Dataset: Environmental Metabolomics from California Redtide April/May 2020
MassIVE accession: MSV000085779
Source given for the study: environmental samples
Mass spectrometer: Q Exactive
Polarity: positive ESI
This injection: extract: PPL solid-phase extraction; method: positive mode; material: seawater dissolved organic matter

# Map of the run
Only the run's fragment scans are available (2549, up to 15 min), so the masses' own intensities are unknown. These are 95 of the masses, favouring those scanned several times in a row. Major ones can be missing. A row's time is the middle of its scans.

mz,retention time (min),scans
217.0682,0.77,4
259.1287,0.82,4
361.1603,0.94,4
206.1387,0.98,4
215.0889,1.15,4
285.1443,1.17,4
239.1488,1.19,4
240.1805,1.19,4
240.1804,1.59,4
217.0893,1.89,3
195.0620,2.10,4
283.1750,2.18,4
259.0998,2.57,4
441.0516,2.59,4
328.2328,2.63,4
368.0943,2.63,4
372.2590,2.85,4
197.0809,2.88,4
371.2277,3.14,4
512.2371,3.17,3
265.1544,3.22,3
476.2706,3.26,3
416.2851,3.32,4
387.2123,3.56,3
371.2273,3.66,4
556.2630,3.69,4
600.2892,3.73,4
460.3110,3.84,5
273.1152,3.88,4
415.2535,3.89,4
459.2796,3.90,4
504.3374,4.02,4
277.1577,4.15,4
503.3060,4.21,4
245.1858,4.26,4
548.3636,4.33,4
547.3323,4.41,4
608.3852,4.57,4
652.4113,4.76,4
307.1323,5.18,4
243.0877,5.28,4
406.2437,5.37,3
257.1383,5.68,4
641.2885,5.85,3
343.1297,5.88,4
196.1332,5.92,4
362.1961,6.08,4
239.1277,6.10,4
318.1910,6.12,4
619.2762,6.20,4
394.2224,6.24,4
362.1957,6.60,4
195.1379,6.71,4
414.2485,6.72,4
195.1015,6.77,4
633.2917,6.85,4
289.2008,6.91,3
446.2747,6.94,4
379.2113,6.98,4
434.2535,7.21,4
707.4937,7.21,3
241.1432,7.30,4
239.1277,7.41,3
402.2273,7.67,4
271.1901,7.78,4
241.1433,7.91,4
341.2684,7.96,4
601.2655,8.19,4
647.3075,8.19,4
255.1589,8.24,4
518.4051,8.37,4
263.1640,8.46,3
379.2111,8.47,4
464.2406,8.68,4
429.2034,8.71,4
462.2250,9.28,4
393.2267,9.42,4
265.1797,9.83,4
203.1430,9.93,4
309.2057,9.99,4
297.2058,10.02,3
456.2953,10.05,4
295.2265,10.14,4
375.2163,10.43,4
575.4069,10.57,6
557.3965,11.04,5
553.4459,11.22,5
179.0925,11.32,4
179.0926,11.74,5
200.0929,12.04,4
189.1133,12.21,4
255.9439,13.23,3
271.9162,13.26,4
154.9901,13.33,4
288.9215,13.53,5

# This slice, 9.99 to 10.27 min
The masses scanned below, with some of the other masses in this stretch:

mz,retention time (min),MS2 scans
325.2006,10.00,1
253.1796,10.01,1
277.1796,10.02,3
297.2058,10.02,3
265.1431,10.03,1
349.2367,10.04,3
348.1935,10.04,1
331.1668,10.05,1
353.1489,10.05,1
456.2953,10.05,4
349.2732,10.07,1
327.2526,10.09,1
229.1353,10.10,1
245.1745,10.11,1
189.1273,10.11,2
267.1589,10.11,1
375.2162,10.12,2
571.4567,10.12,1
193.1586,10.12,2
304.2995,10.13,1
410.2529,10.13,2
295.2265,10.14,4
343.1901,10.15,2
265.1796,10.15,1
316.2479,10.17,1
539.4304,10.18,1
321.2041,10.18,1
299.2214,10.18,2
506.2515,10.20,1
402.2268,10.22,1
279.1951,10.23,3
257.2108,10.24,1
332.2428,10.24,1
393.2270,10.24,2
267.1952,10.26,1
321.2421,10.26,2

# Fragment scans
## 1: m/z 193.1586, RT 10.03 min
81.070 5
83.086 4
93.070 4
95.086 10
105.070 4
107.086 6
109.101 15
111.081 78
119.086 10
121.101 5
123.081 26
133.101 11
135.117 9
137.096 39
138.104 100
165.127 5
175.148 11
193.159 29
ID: The ion is C13H21O+.

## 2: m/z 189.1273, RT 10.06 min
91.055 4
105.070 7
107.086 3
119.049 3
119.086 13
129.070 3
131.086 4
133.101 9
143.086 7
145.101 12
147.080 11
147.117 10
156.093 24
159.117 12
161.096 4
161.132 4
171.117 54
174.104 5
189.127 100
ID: The ion is C13H17O+.

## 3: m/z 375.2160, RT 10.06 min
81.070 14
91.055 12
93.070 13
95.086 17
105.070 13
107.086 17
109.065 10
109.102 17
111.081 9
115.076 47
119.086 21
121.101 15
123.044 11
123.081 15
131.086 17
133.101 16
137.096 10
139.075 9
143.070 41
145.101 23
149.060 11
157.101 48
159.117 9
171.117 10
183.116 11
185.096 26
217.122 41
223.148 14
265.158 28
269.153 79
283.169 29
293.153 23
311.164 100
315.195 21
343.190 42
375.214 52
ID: Precursor loses CH4O to 343.190, C2H4O2 to 315.195. Low-mass fragments fit 157.101 C12H13+, 145.101 C11H13+, 143.070 C7H11O3+, 119.086 C9H11+, 115.076 C6H11O2+. Ranked ion formulas (unconfirmed): C22H31O5+ 0.72. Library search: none.

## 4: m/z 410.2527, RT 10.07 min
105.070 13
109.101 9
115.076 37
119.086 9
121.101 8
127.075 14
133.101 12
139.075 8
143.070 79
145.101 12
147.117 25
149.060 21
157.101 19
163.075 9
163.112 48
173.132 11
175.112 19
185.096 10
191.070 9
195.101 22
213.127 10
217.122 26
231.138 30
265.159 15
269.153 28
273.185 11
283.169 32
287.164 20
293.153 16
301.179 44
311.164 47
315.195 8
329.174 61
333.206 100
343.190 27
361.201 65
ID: Likely formula C22H32O6 ([M+NH4]+, ion C22H36NO6+).

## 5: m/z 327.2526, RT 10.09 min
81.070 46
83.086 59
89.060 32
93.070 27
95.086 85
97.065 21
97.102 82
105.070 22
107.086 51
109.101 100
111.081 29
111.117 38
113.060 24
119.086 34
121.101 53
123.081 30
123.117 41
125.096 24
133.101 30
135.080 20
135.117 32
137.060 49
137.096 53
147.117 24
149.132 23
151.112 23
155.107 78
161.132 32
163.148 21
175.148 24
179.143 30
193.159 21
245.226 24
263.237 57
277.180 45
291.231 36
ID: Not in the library, but it fragments like FA 18:2 offset by +46.0055 = +CH2O2. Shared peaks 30, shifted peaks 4. Likely C19H34O4, observed as [M+H]+. Treat the relationship as a lead only.

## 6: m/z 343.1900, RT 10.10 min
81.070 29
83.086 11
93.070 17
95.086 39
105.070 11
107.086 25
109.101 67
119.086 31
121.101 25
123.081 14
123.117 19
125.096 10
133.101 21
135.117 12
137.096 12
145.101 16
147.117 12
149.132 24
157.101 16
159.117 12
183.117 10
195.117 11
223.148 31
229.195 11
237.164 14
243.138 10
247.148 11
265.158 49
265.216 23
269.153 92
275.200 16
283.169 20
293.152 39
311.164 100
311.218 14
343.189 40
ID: The ion is C21H27O4+.

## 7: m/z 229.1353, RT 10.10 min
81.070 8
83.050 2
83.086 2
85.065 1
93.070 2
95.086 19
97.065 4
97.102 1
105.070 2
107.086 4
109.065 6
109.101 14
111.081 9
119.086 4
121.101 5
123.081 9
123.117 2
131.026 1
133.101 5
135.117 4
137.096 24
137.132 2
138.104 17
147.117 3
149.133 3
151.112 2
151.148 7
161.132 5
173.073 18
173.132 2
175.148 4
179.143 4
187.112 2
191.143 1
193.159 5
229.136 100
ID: Precursor loses HCl to 193.159, C4H8 to 173.073. Likely formula C13H21ClO ([M+H]+, ion C13H22ClO+).

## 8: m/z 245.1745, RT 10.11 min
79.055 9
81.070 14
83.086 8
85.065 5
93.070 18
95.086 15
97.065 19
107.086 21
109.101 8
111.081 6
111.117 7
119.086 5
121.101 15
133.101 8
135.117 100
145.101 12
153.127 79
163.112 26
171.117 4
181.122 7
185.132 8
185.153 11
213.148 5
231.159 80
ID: Likely formula C13H24O4 ([M+H]+, ion C13H25O4+).
Chance of each structure for C13H24O4 [M+H]+: Dimethyl undecanedioate, COC(=O)CCCCCCCCCC(=O)OC, p=0.14; 12-methoxy-12-oxododecanoic acid, COC(=O)CCCCCCCCCCC(=O)O, p=0.04; none of these, p=0.82

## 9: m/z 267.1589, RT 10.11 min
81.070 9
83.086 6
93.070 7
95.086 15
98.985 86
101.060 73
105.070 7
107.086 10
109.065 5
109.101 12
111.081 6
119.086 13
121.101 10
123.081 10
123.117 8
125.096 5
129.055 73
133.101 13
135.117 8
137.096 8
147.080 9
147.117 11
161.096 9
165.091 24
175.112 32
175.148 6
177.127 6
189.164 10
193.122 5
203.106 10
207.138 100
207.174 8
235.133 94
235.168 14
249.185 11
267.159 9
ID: Precursor loses CH4O to 235.133, C2H4O2 to 207.138. Likely formula C15H22O4 ([M+H]+, ion C15H23O4+).

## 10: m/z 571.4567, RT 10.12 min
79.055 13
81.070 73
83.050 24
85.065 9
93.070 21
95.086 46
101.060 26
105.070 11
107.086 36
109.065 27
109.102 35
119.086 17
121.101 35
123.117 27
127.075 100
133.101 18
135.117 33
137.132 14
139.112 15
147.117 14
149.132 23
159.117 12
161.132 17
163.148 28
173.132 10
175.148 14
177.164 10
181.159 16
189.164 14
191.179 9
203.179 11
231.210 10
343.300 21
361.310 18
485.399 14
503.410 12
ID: Low-mass fragments fit 135.117 C10H15+, 127.075 C7H11O2+, 109.102 C8H13+, 107.086 C8H11+, 95.086 C7H11+. No confident formula. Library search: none.

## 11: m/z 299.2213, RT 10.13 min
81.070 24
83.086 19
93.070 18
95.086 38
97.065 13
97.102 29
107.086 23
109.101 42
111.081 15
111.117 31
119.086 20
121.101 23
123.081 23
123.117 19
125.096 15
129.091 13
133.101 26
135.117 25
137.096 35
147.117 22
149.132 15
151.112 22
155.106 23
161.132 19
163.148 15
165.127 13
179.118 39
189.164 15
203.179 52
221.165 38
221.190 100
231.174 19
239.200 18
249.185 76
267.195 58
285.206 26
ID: Precursor loses CH4O to 267.195, C2H4O2 to 239.200. Low-mass fragments fit 137.096 C9H13O+, 111.117 C8H15+, 109.101 C8H13+, 97.102 C7H13+, 95.086 C7H11+. Ranked ion formulas (unconfirmed): C17H31O4+ 0.86. The first would be C17H30O4 as [M+H]+. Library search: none. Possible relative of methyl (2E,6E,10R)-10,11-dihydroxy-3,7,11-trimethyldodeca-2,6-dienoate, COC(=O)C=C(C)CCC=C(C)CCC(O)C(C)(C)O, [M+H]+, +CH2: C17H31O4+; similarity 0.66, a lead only.

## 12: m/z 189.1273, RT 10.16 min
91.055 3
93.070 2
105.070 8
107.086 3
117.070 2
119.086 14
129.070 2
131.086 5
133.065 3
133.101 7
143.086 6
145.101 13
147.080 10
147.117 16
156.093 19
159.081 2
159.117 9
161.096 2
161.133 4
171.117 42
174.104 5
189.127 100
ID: The ion is C13H17O+.

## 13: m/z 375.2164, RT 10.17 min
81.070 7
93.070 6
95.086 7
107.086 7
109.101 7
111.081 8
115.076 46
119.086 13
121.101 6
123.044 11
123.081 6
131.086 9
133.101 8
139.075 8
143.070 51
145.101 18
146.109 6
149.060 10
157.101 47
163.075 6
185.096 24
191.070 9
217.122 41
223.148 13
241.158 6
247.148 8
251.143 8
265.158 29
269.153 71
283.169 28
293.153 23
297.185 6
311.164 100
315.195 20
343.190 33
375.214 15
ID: Comes out with scan 4, and the two masses fit one molecule, C22H32O6, as [M+NH4]+ there and [M+H-H2O]+ here. The ion is then C22H31O5+.

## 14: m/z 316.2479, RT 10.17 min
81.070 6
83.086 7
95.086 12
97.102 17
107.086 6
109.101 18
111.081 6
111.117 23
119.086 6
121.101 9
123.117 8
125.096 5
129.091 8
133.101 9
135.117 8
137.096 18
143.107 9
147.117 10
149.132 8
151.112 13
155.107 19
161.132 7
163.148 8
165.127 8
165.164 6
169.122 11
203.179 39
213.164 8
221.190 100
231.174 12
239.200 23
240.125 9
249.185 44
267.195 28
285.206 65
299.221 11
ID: The ion is C17H34NO4+.

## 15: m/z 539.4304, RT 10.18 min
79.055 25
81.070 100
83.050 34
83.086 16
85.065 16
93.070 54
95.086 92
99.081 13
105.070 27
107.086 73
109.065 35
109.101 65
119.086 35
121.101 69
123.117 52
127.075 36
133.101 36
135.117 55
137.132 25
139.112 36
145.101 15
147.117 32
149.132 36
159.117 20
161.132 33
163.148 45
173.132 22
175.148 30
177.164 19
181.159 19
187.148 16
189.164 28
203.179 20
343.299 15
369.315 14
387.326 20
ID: Low-mass fragments fit 135.117 C10H15+, 109.101 C8H13+, 107.086 C8H11+, 95.086 C7H11+, 93.070 C7H9+. No confident formula. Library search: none.

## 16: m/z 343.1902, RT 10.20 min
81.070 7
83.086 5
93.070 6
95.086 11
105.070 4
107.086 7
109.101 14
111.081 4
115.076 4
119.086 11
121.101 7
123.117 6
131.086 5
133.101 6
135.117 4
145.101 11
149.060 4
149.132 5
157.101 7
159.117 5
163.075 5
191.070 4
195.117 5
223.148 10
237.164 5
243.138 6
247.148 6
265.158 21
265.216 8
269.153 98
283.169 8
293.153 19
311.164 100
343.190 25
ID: The ion is C21H27O4+.

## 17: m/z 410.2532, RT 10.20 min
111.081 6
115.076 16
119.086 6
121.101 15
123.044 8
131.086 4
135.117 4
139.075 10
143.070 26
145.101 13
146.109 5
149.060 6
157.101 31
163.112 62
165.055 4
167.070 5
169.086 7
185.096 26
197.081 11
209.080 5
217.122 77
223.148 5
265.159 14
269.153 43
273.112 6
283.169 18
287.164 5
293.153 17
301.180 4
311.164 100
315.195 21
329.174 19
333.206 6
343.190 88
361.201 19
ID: Likely formula C22H32O6 ([M+NH4]+, ion C22H36NO6+).

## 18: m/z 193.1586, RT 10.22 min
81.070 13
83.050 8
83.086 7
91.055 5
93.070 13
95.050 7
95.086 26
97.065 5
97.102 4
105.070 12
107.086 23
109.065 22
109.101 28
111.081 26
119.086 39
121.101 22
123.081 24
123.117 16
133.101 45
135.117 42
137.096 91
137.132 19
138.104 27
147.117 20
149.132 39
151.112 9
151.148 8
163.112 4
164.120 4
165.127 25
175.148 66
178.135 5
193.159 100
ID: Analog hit: alpha-Cyperone | C=C(C)C1C=C2C(C)C(=O)CCC2(C)CC1 | [M+H]+ | delta -26.0157 | -C2H2. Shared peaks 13, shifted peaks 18. That gives C13H20O ([M+H]+). Likely change: C2H2 fewer. The formula is firmer than the structure.

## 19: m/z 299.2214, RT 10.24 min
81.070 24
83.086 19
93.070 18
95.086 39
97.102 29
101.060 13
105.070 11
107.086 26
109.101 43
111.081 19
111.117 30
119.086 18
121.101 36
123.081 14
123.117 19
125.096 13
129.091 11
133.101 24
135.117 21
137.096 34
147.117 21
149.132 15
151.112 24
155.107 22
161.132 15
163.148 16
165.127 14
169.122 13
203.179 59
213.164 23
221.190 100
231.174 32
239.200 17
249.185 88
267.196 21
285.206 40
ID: Precursor loses CH4O to 267.196, C2H4O2 to 239.200. A weak lead: FA 16:2;O2 methyl ester, C17H30O4, [M+H]+.

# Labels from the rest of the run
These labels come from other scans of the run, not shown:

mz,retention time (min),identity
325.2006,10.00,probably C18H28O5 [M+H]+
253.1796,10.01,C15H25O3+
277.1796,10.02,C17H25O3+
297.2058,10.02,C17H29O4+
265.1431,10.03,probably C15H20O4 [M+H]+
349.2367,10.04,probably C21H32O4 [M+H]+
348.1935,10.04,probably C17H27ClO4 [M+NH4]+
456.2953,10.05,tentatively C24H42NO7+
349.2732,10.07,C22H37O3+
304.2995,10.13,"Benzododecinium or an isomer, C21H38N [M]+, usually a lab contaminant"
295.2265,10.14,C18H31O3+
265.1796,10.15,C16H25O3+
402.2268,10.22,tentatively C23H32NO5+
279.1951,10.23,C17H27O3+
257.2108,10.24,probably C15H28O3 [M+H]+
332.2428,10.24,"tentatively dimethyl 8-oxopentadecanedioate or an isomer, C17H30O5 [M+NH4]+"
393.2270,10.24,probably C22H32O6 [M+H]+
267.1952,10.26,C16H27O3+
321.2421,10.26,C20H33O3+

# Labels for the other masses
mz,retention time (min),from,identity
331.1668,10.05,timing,probably [M+H]+ of the molecule that gives 348.1935 (C17H27ClO4)
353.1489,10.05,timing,probably [M+Na]+ of the molecule that gives 348.1935 (C17H27ClO4)
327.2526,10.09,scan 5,probably C19H34O4 [M+H]+
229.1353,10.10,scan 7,probably C13H21ClO [M+H]+
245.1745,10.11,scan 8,probably C13H24O4 [M+H]+
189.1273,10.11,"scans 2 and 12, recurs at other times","C13H17O+ (perhaps background, or a peak's tail)"
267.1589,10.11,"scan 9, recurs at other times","probably C15H22O4 [M+H]+ (perhaps background, or a peak's tail)"
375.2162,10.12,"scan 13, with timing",probably [M+H-H2O]+ of the molecule that gives 410.2529 (C22H32O6)
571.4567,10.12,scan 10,unlabelled
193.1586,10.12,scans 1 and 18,probably C13H20O [M+H]+
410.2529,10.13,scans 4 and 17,probably C22H32O6 [M+NH4]+
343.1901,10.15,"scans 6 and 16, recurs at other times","C21H27O4+ (perhaps background, or a peak's tail)"
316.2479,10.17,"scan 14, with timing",probably [M+NH4]+ of the molecule that gives 299.2214 (tentatively FA 16:2;O2 methyl ester)
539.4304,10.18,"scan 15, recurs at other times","unlabelled (perhaps background, or a peak's tail)"
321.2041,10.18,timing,probably [M+Na]+ of the molecule that gives 299.2214 (tentatively FA 16:2;O2 methyl ester)
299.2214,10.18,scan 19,"tentatively FA 16:2;O2 methyl ester, C17H30O4 [M+H]+"
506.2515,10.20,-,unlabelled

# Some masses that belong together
- At 10.04 min, 3 masses probably come from one molecule, C17H27ClO4: 348.1935 [M+NH4]+, 331.1668 [M+H]+ and 353.1489 [M+Na]+.
- At 10.13 min, 2 masses probably come from one molecule, C22H32O6: 410.2529 [M+NH4]+ and 375.2162 [M+H-H2O]+.
- At 10.18 min, 3 masses probably come from one molecule, tentatively FA 16:2;O2 methyl ester (C17H30O4): 299.2214 [M+H]+, 321.2041 [M+Na]+ and 316.2479 [M+NH4]+.